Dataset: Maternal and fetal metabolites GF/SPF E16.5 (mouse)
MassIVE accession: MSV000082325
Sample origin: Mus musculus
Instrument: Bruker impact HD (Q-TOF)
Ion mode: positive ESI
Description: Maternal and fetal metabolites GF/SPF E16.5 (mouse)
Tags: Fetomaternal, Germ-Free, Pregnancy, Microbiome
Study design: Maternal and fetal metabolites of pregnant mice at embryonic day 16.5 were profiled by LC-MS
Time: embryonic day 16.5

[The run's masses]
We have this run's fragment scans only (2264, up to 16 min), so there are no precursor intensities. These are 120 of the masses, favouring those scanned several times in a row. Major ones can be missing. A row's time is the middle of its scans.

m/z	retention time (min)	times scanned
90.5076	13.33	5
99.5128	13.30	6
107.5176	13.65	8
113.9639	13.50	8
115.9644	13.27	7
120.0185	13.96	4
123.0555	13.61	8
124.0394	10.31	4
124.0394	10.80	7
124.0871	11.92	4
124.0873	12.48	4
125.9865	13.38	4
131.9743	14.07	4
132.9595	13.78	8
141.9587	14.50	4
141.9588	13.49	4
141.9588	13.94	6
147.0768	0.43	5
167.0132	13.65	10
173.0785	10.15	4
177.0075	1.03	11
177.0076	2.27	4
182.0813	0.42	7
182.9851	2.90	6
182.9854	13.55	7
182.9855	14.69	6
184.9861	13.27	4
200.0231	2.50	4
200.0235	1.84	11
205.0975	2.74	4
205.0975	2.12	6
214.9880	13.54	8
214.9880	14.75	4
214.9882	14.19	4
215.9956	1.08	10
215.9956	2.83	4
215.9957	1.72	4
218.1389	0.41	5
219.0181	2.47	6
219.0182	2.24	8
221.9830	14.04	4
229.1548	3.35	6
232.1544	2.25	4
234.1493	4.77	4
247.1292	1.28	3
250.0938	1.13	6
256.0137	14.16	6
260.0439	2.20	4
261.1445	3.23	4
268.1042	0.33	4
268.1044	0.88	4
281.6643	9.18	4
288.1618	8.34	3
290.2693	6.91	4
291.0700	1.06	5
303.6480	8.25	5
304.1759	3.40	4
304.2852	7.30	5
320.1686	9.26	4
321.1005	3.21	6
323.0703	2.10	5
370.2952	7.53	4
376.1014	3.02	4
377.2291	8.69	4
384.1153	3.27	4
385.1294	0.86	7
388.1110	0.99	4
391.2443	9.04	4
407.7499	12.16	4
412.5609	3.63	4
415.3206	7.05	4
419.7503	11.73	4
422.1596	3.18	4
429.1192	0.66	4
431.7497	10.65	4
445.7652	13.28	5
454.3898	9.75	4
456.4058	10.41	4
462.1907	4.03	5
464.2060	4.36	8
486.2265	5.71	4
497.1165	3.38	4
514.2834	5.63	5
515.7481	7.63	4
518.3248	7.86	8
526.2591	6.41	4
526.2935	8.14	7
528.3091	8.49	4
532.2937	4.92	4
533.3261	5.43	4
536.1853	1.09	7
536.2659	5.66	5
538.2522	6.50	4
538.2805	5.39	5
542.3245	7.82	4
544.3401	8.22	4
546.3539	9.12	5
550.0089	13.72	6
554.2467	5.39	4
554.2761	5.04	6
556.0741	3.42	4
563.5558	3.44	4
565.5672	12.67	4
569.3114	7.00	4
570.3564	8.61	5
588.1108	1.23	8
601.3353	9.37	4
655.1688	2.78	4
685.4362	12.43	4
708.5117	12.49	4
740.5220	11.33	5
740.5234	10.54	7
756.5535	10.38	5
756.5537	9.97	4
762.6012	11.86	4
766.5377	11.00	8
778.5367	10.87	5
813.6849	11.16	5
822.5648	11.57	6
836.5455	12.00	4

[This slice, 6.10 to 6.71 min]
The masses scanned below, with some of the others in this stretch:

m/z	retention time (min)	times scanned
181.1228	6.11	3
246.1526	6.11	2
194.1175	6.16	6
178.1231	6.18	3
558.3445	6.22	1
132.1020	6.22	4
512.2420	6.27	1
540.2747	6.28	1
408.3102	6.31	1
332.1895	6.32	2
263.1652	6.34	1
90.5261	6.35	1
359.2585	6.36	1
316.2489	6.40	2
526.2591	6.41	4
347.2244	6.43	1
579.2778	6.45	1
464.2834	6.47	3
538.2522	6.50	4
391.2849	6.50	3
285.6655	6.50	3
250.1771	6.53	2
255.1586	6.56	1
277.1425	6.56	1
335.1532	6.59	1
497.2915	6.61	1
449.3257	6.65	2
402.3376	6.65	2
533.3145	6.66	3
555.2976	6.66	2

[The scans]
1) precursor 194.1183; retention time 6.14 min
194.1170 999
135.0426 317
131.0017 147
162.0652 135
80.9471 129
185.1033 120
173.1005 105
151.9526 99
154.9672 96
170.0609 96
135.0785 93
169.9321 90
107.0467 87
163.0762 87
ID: Ion formula probably C11H16NO2+. This scan alone may not settle the call.

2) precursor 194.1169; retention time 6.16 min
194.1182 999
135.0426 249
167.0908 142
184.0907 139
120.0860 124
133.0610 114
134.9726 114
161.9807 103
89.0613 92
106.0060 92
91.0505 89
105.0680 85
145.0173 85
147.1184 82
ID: Ion formula probably C11H16NO2+. This scan alone may not settle the call.

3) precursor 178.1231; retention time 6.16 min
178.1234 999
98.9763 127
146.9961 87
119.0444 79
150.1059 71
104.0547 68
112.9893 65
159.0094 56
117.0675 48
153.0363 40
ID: Ion formula probably C11H16NO+. This scan alone may not settle the call.

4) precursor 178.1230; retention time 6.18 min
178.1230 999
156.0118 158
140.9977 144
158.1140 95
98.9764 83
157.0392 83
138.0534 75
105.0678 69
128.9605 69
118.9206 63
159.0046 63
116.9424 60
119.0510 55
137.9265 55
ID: Ion formula probably C11H16NO+. This scan alone may not settle the call.

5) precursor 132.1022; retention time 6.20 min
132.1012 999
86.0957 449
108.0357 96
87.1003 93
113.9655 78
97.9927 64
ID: Ion C6H14NO2+, likely [M+H]+ of C6H13NO2; structure open. Class: Carboxylic acids and derivatives.
Ranked candidates for C6H13NO2 [M+H]+: 0.27 Leucine, CC(C)CC(N)C(=O)O | 0.04 Isoleucine, CCC(C)C(N)C(=O)O | 0.69 something else
Fragment ions: 86.0957: C5H12N+ (loss of CH2O2) | 132.1012: precursor

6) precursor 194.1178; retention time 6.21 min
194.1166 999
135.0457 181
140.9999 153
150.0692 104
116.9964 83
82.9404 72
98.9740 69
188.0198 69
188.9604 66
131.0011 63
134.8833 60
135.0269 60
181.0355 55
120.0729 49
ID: Ion formula probably C11H16NO2+.

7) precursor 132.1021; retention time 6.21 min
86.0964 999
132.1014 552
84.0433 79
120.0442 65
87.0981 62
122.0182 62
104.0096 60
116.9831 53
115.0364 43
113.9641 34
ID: Ion C6H14NO2+, likely [M+H]+ of C6H13NO2; structure open. Class: Carboxylic acids and derivatives. This scan alone may not settle the call.
Ranked candidates for C6H13NO2 [M+H]+: 0.25 Leucine, CC(C)CC(N)C(=O)O | 0.03 Isoleucine, CCC(C)C(N)C(=O)O | 0.72 something else
Fragment ions: 86.0964: C5H12N+ (loss of CH2O2) | 132.1014: precursor

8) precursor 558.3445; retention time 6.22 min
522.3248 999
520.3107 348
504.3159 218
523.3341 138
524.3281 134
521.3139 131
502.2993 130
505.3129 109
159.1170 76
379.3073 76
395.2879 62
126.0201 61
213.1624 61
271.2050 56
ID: Ion C29H52NO7S+, likely [M+H]+ of C29H51NO7S; structure open. Class: Steroids and steroid derivatives.
Fragment ions: 159.1170: C12H15+ | 271.2050: C19H27O+ | 379.3073: C20H43O6+ (loss of C9H9NOS) | 504.3159: C29H46NO4S+ (loss of 3 H2O) | 522.3248: C29H48NO5S+ (loss of 2 H2O) | 523.3341: C29H49NO5S+•

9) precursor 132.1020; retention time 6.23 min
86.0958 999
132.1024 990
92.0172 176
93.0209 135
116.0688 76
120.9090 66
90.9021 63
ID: Ion C6H14NO2+, likely [M+H]+ of C6H13NO2; structure open. Class: Carboxylic acids and derivatives.
Ranked candidates for C6H13NO2 [M+H]+: 0.15 Isoleucine, CCC(C)C(N)C(=O)O | 0.05 Leucine, CC(C)CC(N)C(=O)O | 0.80 something else
Fragment ions: 86.0958: C5H12N+ (loss of CH2O2) | 132.1024: precursor

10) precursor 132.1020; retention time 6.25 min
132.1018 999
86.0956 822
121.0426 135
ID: Ion C6H14NO2+, likely [M+H]+ of C6H13NO2; structure open. Class: Carboxylic acids and derivatives. This scan alone may not settle the call.
Ranked candidates for C6H13NO2 [M+H]+: 0.13 Isoleucine, CCC(C)C(N)C(=O)O | 0.04 Leucine, CC(C)CC(N)C(=O)O | 0.83 something else
Fragment ions: 86.0956: C5H12N+ (loss of CH2O2) | 132.1018: precursor

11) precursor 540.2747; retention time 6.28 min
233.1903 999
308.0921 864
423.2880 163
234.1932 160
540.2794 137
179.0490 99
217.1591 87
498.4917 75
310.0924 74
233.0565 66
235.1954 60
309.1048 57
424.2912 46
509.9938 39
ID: Ion C26H42N3O7S+, likely [M+H]+ of C26H41N3O7S; structure open. Class: Carboxylic acids and derivatives.
Fragment ions: 217.1591: C15H21O+ | 233.0565: C11H9N2O4+ | 233.1903: C16H25O+ | 308.0921: C10H18N3O6S+ | 310.0924: C14H16NO7+ | 540.2794: precursor

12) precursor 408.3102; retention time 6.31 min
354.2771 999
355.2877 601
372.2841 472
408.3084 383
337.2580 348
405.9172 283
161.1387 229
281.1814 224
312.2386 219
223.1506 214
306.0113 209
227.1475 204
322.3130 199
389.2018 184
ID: Losses from the precursor: 3 H2O to 354.2771.

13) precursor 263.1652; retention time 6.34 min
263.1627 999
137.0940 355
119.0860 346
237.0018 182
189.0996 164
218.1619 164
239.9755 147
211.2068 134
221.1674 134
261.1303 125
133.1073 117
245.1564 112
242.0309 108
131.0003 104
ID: Low-mass fragments fit 119.0860 C9H11+.

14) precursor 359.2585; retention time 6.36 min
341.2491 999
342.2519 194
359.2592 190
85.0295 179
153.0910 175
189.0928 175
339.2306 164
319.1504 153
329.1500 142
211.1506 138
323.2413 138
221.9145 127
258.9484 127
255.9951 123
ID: Composition C23H35O3+; not identified further.

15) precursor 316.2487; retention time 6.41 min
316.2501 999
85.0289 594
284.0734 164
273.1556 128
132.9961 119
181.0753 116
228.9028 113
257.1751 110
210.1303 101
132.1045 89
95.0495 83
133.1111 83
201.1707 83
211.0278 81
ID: Composition C17H34NO4+; not identified further.

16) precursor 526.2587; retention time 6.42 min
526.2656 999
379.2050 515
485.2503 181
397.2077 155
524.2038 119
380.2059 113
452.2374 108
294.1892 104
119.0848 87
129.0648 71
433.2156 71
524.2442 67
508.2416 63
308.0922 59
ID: Low-mass fragments fit 119.0848 C9H11+.

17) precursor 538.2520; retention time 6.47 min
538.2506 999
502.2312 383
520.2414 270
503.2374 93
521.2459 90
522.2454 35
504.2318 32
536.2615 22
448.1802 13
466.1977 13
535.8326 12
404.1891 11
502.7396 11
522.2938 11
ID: Losses from the precursor: H2O to 520.2414, 2 H2O to 502.2312.

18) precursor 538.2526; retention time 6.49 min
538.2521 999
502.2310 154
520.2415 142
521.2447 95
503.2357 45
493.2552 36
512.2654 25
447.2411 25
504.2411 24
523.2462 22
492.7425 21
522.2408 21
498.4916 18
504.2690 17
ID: Losses from the precursor: H2O to 520.2415, 2 H2O to 502.2310.

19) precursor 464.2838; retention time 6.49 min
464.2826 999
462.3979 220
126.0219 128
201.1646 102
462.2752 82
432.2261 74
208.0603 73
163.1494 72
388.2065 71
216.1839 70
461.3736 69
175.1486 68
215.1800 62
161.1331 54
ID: Composition C26H42NO4S+; not identified further. This scan alone may not settle the call.

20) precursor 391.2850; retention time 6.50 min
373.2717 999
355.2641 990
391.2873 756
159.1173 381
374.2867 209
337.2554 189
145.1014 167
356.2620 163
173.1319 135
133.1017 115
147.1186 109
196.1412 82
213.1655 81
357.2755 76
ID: Losses from the precursor: 2 H2O to 355.2641. Low-mass fragments fit 173.1319 C13H17+, 159.1173 C12H15+, 145.1014 C11H13+, 133.1017 C10H13+.

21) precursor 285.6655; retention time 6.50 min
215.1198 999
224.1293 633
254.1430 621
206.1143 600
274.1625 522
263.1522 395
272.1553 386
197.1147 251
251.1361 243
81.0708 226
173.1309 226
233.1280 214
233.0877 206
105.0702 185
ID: Unassigned.

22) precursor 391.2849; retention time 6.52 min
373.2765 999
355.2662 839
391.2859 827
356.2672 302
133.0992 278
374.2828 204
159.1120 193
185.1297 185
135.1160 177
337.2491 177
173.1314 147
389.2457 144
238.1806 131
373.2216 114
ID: Composition C24H39O4+; not identified further.

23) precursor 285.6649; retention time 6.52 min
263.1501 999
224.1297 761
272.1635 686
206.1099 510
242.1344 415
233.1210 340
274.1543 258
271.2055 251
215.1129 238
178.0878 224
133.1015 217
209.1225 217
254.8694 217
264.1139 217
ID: No confident match or formula.

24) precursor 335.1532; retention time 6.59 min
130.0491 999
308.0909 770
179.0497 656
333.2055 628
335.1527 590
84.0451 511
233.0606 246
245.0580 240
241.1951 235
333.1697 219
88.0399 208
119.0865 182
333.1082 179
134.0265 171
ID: Low-mass fragments fit 130.0491 C5H8NO3+, 88.0399 C3H6NO2+, 84.0451 C4H6NO+. Commonly read as 84.0451 (glutamate or glutamine fragment), though other structures fit.

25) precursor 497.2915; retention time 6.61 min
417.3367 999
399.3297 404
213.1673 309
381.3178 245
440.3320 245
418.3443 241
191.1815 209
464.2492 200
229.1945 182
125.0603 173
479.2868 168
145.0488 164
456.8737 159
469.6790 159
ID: Ion formula probably C27H45O6S+. The call may need more than this one scan. Some main peaks are unassigned, so the spectrum may be mixed.

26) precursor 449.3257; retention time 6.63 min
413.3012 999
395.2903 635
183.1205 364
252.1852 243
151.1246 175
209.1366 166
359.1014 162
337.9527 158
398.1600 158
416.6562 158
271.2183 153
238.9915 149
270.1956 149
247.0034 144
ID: Ion formula probably C27H45O5+. Some main peaks are unassigned, so the spectrum may be mixed.

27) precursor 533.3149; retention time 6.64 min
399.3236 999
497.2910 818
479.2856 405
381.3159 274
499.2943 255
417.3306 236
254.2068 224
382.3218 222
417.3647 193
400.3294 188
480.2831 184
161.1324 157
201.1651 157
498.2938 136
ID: Composition C27H49O8S+; not identified further. Some main peaks are unassigned, so the spectrum may be mixed.

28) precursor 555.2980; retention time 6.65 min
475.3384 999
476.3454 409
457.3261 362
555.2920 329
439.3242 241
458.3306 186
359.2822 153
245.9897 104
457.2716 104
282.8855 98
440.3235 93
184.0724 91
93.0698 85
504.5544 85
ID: Ion C27H48NaO8S+, likely [M+Na]+ of C27H48O8S; structure open.

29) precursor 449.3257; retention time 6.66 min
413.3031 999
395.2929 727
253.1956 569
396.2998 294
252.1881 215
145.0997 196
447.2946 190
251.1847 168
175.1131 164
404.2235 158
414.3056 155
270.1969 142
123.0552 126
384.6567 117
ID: Ion formula probably C27H45O5+.

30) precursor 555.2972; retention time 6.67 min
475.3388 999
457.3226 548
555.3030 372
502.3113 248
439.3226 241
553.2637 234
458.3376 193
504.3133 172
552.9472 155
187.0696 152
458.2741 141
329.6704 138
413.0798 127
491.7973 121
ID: Ion formula probably C27H48NaO8S+.

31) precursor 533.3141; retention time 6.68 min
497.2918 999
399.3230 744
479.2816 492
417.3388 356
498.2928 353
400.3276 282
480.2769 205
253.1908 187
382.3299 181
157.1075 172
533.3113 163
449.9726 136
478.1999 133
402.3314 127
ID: Elutes with scan 28, and together they fit one molecule, C27H48O8S, as [M+Na]+ there and [M+H]+ here. That would make the ion C27H49O8S+.

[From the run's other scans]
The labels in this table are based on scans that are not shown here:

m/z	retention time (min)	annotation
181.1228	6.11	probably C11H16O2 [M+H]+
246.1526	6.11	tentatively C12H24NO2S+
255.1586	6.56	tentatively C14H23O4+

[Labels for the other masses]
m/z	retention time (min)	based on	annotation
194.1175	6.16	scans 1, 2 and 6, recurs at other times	tentatively C11H16NO2+ (perhaps background, or a peak's tail)
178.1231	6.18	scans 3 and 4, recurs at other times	tentatively C11H16NO+ (perhaps background, or a peak's tail)
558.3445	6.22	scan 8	probably C29H51NO7S [M+H]+
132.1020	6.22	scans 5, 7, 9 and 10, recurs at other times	probably C6H13NO2 [M+H]+ (perhaps background, or a peak's tail)
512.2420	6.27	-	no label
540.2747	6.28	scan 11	probably C26H41N3O7S [M+H]+
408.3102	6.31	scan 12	no label
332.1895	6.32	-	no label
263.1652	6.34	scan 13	no label
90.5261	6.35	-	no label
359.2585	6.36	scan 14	probably C23H35O3+
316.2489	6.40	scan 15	probably C17H34NO4+
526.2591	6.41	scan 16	no label
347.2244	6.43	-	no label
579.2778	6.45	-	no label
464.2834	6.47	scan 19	probably C26H42NO4S+
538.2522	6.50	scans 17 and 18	no label
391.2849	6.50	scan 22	probably C24H39O4+
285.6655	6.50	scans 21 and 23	no label
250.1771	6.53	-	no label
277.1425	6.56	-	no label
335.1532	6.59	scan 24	no label
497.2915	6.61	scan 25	tentatively C27H45O6S+ (the spectrum may be mixed)
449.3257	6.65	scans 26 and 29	tentatively C27H45O5+ (the spectrum may be mixed)
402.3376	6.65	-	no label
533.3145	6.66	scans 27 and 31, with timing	probably [M+H]+ of the molecule that gives 555.2976 (C27H48O8S)
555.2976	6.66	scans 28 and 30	probably C27H48O8S [M+Na]+

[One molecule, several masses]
- At 6.66 min, 2 masses probably come from one molecule, C27H48O8S: 555.2976 [M+Na]+ and 533.3145 [M+H]+.